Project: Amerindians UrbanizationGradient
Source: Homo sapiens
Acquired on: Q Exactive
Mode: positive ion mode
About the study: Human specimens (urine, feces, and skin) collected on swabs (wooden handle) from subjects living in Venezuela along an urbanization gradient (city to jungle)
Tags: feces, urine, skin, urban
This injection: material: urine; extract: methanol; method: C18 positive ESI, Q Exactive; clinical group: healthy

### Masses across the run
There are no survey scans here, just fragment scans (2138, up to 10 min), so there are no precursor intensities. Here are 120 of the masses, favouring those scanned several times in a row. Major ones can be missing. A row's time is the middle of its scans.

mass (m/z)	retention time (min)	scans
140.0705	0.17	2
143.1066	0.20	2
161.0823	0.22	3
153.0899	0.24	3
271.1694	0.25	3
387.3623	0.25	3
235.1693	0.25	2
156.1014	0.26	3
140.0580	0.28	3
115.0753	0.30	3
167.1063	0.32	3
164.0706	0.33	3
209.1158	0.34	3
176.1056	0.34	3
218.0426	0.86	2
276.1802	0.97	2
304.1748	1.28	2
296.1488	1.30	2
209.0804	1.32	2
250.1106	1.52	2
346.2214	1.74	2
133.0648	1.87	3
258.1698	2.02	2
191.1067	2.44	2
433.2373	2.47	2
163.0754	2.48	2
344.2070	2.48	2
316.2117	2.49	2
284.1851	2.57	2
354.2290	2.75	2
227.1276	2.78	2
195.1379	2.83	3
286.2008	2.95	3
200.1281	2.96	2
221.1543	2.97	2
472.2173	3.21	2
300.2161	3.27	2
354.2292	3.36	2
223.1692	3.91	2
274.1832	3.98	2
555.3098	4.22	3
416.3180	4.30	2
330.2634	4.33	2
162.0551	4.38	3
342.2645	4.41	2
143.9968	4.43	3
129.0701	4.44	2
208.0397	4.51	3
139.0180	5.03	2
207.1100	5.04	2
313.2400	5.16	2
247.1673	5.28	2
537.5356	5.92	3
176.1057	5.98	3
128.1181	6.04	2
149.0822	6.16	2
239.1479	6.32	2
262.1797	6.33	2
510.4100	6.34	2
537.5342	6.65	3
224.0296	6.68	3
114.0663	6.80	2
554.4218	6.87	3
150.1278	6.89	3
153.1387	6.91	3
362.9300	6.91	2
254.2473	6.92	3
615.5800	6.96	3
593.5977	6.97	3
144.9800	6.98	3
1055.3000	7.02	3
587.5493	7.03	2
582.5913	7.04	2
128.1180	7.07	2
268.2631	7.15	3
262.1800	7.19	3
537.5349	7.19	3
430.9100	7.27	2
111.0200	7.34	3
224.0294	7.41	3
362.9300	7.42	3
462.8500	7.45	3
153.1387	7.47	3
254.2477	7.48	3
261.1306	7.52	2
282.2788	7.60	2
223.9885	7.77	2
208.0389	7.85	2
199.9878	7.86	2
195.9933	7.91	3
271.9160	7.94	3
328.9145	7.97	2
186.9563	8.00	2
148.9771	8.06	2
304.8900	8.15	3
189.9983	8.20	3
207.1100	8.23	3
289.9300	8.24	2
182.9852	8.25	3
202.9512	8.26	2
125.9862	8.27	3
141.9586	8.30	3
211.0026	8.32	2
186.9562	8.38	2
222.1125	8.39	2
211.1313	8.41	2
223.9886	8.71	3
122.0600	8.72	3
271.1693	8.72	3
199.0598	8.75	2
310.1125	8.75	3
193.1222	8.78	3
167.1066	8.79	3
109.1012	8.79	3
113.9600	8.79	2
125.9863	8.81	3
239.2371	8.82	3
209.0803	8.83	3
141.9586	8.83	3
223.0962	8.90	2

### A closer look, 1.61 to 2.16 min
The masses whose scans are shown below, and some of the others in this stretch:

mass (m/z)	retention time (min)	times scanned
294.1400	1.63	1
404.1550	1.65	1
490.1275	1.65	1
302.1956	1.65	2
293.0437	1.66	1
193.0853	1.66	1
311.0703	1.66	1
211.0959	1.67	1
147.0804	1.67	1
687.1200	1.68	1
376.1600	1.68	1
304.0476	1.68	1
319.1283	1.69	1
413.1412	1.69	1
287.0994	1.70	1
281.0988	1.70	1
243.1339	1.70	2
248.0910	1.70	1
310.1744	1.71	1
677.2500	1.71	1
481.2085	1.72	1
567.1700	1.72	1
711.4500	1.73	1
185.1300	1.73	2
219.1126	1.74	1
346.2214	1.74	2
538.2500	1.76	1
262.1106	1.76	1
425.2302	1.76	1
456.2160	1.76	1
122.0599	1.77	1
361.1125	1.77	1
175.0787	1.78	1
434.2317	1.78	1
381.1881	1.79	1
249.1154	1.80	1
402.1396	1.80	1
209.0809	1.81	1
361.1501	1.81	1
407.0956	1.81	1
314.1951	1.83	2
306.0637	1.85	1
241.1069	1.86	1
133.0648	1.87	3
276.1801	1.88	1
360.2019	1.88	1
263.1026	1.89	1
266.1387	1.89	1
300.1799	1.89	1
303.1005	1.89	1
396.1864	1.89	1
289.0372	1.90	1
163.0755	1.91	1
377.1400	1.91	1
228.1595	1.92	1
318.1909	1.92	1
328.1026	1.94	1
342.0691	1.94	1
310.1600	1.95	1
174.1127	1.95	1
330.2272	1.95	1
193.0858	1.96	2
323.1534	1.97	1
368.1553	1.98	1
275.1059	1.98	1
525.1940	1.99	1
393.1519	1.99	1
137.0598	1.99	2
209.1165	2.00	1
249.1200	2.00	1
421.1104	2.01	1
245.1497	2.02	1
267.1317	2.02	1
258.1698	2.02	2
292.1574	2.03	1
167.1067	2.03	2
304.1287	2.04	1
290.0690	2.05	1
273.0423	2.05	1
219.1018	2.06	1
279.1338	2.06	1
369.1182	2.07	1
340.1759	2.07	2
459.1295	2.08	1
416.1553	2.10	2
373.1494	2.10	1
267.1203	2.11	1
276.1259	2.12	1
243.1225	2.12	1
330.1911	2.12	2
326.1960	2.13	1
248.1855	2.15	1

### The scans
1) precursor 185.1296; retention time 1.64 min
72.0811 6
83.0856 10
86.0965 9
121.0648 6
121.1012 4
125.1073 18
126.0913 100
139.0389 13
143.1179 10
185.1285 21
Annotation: Ion C9H17N2O2+, likely [M+H]+ of C9H16N2O2; structure open.
Chance of each structure for C9H16N2O2 [M+H]+:
35% N-[3-(2-oxopyrrolidin-1-yl)propyl]acetamide, CC(=O)NCCCN1CCCC1=O
65% not listed

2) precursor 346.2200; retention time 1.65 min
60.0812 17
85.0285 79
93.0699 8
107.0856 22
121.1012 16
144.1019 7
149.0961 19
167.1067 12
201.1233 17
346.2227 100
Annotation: Ion C17H32NO6+, likely [M+H]+ of C17H31NO6; structure open.

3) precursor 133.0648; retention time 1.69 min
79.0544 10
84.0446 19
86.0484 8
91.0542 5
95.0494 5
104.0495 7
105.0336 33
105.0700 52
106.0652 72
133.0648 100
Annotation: Mass differences fit CO to 105.0700, C2H4 to 105.0336. Best ion formula, uncertain: C9H9O+. A better scan would help confirm this.

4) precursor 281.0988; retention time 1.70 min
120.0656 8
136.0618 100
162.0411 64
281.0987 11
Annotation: [M+H]+ of C10H12N6O4; best candidate, uncertain: 3-hydroxy-2-(7H-purin-6-ylcarbamoylamino)butanoic acid, CC(O)C(NC(=O)Nc1ncnc2nc[nH]c12)C(=O)O.
Chance of each structure for C10H12N6O4 [M+H]+:
66% 3-hydroxy-2-(7H-purin-6-ylcarbamoylamino)butanoic acid, CC(O)C(NC(=O)Nc1ncnc2nc[nH]c12)C(=O)O
34% not listed

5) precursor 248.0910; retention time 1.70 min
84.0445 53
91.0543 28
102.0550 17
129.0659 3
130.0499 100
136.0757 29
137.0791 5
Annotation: [M+H-H2O]+ of C13H15NO5; a weak lead is N-Phenylacetylglutamic acid, O=C(O)CCC(NC(=O)Cc1ccccc1)C(=O)O or something close to it. Class: Carboxylic acids and derivatives.
Chance of each structure for C13H15NO5 [M+H-H2O]+:
45% N-Phenylacetylglutamic acid, O=C(O)CCC(NC(=O)Cc1ccccc1)C(=O)O
55% not listed

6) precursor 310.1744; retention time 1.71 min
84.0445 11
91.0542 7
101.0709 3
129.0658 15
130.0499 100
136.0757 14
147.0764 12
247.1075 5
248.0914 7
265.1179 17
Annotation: Mass differences fit C2H7N to 265.1179. Best ion formula, uncertain: C15H24N3O4+. Class: Carboxylic acids and derivatives.

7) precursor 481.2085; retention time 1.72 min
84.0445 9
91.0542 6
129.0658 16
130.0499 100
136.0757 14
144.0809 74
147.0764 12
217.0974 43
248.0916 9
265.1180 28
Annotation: Low-mass fragments fit 147.0764 C5H11N2O3+, 144.0809 C10H10N+, 130.0499 C5H8NO3+, 129.0658 C5H9N2O2+, 84.0445 C4H6NO+.

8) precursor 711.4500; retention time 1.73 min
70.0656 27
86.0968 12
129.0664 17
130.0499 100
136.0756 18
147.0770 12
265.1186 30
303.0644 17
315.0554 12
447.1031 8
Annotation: Low-mass fragments fit 130.0499 C5H8NO3+, 86.0968 C5H12N+, 70.0656 C4H8N+. Possible markers: 70.0656 (proline immonium).

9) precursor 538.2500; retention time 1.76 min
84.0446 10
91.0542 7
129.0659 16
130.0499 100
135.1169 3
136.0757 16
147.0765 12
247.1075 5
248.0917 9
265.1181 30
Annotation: Low-mass fragments fit 147.0765 C5H11N2O3+, 130.0499 C5H8NO3+, 129.0659 C5H9N2O2+, 91.0542 C7H7+, 84.0446 C4H6NO+.

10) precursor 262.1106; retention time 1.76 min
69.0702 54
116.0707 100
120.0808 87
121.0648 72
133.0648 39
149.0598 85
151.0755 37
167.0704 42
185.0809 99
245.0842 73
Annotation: Mass differences fit NH3 to 245.0842. Best ion formula, uncertain: C11H20NO4S+.

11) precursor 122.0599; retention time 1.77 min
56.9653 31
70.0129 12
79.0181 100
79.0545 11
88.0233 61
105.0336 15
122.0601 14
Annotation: Mass differences fit NH3 to 105.0336, HNCO to 79.0545. The ion is C7H8NO+. A better scan would help confirm this.

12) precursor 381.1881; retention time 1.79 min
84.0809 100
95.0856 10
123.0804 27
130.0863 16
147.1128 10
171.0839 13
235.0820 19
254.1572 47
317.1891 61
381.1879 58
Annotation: Low-mass fragments fit 147.1128 C6H15N2O2+, 95.0856 C7H11+, 84.0809 C5H10N+. Possible markers: 84.0809 (lysine or pipecolate immonium). Ranked ion formulas (unconfirmed): C16H33N2O4S2+ 0.21.

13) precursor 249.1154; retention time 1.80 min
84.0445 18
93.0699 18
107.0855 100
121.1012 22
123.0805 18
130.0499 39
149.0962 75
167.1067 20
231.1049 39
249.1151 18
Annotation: Mass differences fit H2O to 231.1049. Low-mass fragments fit 121.1012 C9H13+, 107.0855 C8H11+, 93.0699 C7H9+.

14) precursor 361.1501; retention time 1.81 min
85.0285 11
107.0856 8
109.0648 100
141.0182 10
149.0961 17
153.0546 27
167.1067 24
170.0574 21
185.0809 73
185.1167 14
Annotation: Mass differences fit C6H8O6 to 185.1167. Ion C16H25O9+, likely [M+H]+ of C16H24O9; structure open. A better scan would help confirm this.

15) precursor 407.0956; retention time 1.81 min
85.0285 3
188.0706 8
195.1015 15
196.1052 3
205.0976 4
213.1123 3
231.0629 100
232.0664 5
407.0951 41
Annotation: Mass differences fit C6H8O6 to 231.0629. Best ion formula, uncertain: C17H20NaO10+.

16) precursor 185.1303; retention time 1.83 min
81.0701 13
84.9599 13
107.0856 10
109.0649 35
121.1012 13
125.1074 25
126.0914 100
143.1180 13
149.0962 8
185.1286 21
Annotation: Ion C9H17N2O2+, likely [M+H]+ of C9H16N2O2; structure open.

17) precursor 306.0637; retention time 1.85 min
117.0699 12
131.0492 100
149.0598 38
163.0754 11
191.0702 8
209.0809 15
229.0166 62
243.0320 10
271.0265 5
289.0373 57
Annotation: Mass differences fit NH3 to 289.0373. Best ion formula, uncertain: C11H16NO7S+.
Chance of each structure for C11H12O7S [M+NH4]+:
14% O=C1CCC(Cc2ccc(O)c(OS(=O)(=O)O)c2)O1
4% O=C1CCC(Cc2ccc(OS(=O)(=O)O)c(O)c2)O1
82% not listed

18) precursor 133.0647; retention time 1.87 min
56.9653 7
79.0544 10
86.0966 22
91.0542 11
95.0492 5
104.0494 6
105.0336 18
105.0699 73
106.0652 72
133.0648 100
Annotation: Mass differences fit CO to 105.0699, C2H4 to 105.0336, C2H2O to 91.0542. Low-mass fragments fit 105.0699 C8H9+, 104.0494 C7H6N+, 91.0542 C7H7+, 86.0966 C5H12N+, 79.0544 C6H7+. Possible markers: 91.0542 (benzyl or tropylium), 86.0966 (leucine or isoleucine immonium).

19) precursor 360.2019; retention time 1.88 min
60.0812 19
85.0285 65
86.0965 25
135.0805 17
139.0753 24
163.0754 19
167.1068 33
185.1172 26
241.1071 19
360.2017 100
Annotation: Tentatively the lipid CAR 10:2;O3 (C17H29NO7, [M+H]+).

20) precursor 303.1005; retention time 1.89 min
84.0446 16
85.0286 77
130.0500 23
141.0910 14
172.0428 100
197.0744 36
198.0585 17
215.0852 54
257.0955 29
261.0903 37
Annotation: Mass differences fit C2H2O to 261.0903, CH2O2 to 257.0955. Ion C12H19N2O5S+, likely [M+H]+ of C12H18N2O5S; structure open. Class: Carboxylic acids and derivatives.

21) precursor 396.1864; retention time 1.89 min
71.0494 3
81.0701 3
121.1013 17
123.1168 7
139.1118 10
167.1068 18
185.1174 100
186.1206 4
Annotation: Ion C16H30NO10+, likely [M+NH4]+ of C16H26O10; structure open.

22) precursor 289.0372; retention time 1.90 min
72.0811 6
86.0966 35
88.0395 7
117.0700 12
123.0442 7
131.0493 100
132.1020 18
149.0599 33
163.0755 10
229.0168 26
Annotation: Mass differences fit C2H4O2 to 229.0168. Low-mass fragments fit 117.0700 C9H9+, 88.0395 C3H6NO2+, 86.0966 C5H12N+, 72.0811 C4H10N+. Possible markers: 86.0966 (leucine or isoleucine immonium).

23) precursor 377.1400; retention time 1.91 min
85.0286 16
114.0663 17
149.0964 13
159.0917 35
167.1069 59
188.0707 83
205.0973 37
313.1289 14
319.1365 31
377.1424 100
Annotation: Low-mass fragments fit 159.0917 C10H11N2+, 85.0286 C4H5O2+. Possible markers: 159.0917 (tryptophan immonium).

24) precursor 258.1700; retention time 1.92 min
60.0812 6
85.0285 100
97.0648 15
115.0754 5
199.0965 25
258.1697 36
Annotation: Lipid: CAR 6:1 (C13H23NO4, [M+H]+).

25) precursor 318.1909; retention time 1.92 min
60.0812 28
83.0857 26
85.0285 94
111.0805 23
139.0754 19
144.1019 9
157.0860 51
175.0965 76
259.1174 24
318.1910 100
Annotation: Mass differences fit C3H9N to 259.1174. Tentatively the lipid CAR 8:1;O2 (C15H27NO6, [M+H]+).

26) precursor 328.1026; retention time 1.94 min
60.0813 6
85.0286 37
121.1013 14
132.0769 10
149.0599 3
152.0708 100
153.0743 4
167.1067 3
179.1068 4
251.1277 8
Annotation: Mass differences fit C6H8O6 to 152.0708. Ion C14H18NO8+, likely [M+H]+ of C14H17NO8; structure open. Class: Organooxygen compounds.
Chance of each structure for C14H17NO8 [M+H]+:
16% Acetaminophen glucuronide, CC(=O)Nc1ccc(OC2OC(C(=O)O)C(O)C(O)C2O)cc1
5% O=C(O)C1OC(Oc2cc3c(cc2O)NCC3)C(O)C(O)C1O (in silico)
79% not listed

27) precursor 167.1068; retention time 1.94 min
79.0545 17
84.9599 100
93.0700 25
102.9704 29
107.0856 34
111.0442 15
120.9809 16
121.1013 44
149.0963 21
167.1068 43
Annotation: Mass differences fit H2O to 149.0963, CH2O2 to 121.1013, C4H8 to 111.0442, C2H4O2 to 107.0856. Ion C10H15O2+, likely [M+H]+ of C10H14O2; structure open.

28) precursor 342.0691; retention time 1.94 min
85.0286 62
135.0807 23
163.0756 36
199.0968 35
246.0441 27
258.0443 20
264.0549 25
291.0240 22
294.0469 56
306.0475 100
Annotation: Likely calcium adduct ion: CaC13H20NO5S+.

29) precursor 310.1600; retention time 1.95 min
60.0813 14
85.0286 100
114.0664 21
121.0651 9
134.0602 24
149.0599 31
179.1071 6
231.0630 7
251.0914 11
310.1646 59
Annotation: Low-mass fragments fit 121.0651 C8H9O+, 85.0286 C4H5O2+, 60.0813 C3H10N+. Possible markers: 85.0286 (the acylcarnitine marker). Ranked ion formulas (unconfirmed): C11H24N3O7+ 0.75. The first would be C11H23N3O7 as [M+H]+.

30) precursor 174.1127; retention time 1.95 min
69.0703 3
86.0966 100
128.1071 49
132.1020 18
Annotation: Mass differences fit C2H2O to 132.1020, CH2O2 to 128.1071. [M+H]+ of C8H15NO3; a weak lead is N-acetyl-l-leucine, CC(=O)NC(CC(C)C)C(=O)O or something close to it. Class: Carboxylic acids and derivatives.

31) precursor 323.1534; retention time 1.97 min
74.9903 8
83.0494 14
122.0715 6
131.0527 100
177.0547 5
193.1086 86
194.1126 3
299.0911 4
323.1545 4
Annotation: Ranked ion formulas (unconfirmed): C15H23N4O2S+ 0.09.

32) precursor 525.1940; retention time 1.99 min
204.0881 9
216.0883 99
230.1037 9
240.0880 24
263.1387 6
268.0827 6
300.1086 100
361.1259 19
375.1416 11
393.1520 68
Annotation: Mass differences fit C5H8O4 to 393.1520. [M+H]+ of C21H28N6O10; best candidate, uncertain: COC(=O)NC(C(=O)OC)C(O)Cc1c(C)nc2n(C)c3c(ncn3C3OC(CO)C(O)C3O)c(=O)n12.
Chance of each structure for C21H28N6O10 [M+H]+:
59% COC(=O)NC(C(=O)OC)C(O)Cc1c(C)nc2n(C)c3c(ncn3C3OC(CO)C(O)C3O)c(=O)n12
41% not listed

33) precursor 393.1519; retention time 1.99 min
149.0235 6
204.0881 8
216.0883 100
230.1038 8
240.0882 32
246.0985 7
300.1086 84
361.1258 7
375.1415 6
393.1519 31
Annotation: [M+H]+ of C16H20N6O6; best candidate, uncertain: COC(=O)NC(C(=O)OC)C(O)Cc1c(C)nc2n(C)c3nc[nH]c3c(=O)n12.
Chance of each structure for C16H20N6O6 [M+H]+:
66% COC(=O)NC(C(=O)OC)C(O)Cc1c(C)nc2n(C)c3nc[nH]c3c(=O)n12
3% COC(=O)NC(CC(O)c1c(C)nc2n(C)c3nc[nH]c3c(=O)n12)C(=O)OC (in silico)
31% not listed

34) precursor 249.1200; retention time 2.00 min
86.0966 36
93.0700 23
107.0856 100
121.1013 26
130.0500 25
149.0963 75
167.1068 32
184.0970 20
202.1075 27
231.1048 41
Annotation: Low-mass fragments fit 130.0500 C5H8NO3+, 121.1013 C9H13+, 107.0856 C8H11+, 93.0700 C7H9+, 86.0966 C5H12N+. Possible markers: 86.0966 (leucine or isoleucine immonium).

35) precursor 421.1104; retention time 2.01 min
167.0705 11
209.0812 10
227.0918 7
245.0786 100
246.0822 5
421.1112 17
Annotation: Mass differences fit C6H8O6 to 245.0786. Ion C18H22NaO10+, likely [M+Na]+ of C18H22O10; structure open.

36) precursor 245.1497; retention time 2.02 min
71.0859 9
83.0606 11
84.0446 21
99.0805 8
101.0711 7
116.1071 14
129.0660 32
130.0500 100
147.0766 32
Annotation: C11H20N2O4, [M+H]+, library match (level 2). SMILES C(CCC(N)=O)(NC(=O)CCCCC)C(=O)O No standard was run, so an isomer is possible.

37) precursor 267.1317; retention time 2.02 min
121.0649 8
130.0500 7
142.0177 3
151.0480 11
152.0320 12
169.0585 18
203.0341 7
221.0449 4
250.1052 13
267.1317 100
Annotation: Appears at about the same time as scan 36, and the two masses fit one molecule, C11H20N2O4, as [M+H]+ there and [M+Na]+ here. Without that clue: Mass differences fit NH3 to 250.1052. [M+Na]+ of C11H20N2O4; a weak lead is hexanoylglutamine, CCCCCC(=O)NC(CCC(N)=O)C(=O)O or something close to it. Class: Carboxylic acids and derivatives.
Chance of each structure for C11H20N2O4 [M+Na]+:
15% hexanoylglutamine, CCCCCC(=O)NC(CCC(N)=O)C(=O)O
85% not listed

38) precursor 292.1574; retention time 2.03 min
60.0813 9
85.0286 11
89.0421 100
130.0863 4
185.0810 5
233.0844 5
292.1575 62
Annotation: Best ion formula, uncertain: C13H26NO4S+. A better scan would help confirm this.

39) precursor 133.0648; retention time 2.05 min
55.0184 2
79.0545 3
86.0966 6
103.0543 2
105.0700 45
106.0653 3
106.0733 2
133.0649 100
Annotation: Precursor ion composition C9H9O+; no structure assigned.

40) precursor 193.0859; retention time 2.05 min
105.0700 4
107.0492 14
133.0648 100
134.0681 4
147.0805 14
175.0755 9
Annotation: The ion is C11H13O3+.

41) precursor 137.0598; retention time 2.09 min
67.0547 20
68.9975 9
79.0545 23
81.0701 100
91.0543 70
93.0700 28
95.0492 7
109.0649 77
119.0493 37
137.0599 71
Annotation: The ion is C8H9O2+.

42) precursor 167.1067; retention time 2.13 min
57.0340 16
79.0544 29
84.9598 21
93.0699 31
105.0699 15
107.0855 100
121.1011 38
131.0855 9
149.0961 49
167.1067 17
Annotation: The ion is C10H15O2+.

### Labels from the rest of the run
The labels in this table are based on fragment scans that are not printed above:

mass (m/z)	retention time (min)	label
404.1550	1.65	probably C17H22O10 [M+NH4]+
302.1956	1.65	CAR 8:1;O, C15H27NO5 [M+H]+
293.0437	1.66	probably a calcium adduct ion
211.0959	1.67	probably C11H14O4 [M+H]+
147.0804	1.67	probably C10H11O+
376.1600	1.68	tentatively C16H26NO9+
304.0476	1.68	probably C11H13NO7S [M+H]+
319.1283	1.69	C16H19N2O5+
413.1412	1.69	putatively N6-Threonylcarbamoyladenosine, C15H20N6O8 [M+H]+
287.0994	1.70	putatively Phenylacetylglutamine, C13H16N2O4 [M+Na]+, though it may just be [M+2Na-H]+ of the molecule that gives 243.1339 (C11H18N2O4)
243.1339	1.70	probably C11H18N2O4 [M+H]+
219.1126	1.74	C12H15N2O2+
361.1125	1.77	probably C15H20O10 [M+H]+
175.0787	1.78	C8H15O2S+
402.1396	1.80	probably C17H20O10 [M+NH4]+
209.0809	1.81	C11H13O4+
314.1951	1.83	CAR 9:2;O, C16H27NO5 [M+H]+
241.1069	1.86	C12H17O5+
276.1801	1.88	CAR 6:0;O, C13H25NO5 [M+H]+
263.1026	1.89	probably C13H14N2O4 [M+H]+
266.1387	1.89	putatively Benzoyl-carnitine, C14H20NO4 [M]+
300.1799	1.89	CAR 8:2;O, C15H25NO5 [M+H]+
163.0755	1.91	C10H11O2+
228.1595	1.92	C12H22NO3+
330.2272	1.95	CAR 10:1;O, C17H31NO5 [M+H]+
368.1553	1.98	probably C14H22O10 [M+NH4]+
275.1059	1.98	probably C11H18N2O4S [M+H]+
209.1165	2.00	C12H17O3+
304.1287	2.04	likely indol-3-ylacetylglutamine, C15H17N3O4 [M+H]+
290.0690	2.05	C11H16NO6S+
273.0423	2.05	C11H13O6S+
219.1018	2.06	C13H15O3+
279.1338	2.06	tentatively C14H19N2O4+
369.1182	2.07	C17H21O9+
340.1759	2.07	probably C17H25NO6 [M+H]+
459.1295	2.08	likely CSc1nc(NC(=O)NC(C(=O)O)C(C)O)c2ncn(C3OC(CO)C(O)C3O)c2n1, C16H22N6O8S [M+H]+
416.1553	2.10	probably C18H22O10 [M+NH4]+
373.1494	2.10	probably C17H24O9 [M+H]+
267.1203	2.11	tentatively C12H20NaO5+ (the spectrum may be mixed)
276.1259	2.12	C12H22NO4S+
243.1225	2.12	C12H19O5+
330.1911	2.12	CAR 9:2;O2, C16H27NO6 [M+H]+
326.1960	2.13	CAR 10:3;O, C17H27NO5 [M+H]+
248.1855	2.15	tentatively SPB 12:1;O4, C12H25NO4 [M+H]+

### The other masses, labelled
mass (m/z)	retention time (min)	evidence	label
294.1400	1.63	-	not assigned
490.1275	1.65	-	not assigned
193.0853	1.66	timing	probably [M+H-H2O]+ of the molecule that gives 211.0959 (C11H14O4)
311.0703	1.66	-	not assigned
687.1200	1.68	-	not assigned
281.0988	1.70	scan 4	tentatively 3-hydroxy-2-(7H-purin-6-ylcarbamoylamino)butanoic acid, C10H12N6O4 [M+H]+
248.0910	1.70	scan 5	tentatively N-Phenylacetylglutamic acid or an isomer, C13H15NO5 [M+H-H2O]+
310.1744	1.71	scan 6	tentatively C15H24N3O4+
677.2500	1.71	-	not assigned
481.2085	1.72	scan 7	not assigned
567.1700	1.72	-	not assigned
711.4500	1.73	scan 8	not assigned
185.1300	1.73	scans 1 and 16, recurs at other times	probably C9H16N2O2 [M+H]+ (perhaps background, or a peak's tail)
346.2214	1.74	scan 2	probably C17H31NO6 [M+H]+
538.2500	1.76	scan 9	not assigned
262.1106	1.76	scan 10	tentatively C11H20NO4S+
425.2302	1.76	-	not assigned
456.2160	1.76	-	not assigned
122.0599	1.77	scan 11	probably C7H8NO+
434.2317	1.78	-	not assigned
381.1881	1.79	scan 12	not assigned
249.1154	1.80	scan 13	not assigned
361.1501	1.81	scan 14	probably C16H24O9 [M+H]+
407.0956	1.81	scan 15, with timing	probably [M+Na]+ of the molecule that gives 402.1396 (C17H20O10)
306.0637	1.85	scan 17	tentatively C11H16NO7S+
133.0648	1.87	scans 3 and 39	tentatively C9H9O+
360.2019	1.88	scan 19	tentatively CAR 10:2;O3, C17H29NO7 [M+H]+
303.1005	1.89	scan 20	probably C12H18N2O5S [M+H]+
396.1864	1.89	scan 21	probably C16H26O10 [M+NH4]+
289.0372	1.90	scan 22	not assigned
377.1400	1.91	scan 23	not assigned
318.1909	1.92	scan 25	tentatively CAR 8:1;O2, C15H27NO6 [M+H]+
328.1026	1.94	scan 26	probably C14H17NO8 [M+H]+
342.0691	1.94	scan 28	probably a calcium adduct ion
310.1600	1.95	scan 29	not assigned
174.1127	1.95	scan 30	tentatively N-acetyl-l-leucine or an isomer, C8H15NO3 [M+H]+
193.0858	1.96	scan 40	C11H13O3+
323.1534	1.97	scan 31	not assigned
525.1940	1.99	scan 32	tentatively COC(=O)NC(C(=O)OC)C(O)Cc1c(C)nc2n(C)c3c(ncn3C3OC(CO)C(O)C3O)c(=O)n12, C21H28N6O10 [M+H]+
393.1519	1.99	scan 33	tentatively COC(=O)NC(C(=O)OC)C(O)Cc1c(C)nc2n(C)c3nc[nH]c3c(=O)n12, C16H20N6O6 [M+H]+
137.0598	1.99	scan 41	C8H9O2+
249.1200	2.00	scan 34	not assigned
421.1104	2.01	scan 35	probably C18H22O10 [M+Na]+
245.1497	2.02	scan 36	putatively CCCCCC(=O)NC(CCC(N)=O)C(=O)O, C11H20N2O4 [M+H]+
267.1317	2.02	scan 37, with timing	tentatively hexanoylglutamine or an isomer, C11H20N2O4 [M+Na]+, though it may just be [M+Na]+ of the molecule that gives 245.1497 (putatively CCCCCC(=O)NC(CCC(N)=O)C(=O)O)
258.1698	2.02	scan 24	CAR 6:1, C13H23NO4 [M+H]+
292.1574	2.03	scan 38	tentatively C13H26NO4S+
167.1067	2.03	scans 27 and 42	probably C10H14O2 [M+H]+

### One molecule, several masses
- At 1.67 min, 2 masses probably come from one molecule, C11H14O4: 211.0959 [M+H]+ and 193.0853 [M+H-H2O]+.
- At 1.80 min, 2 masses probably come from one molecule, C17H20O10: 402.1396 [M+NH4]+ and 407.0956 [M+Na]+.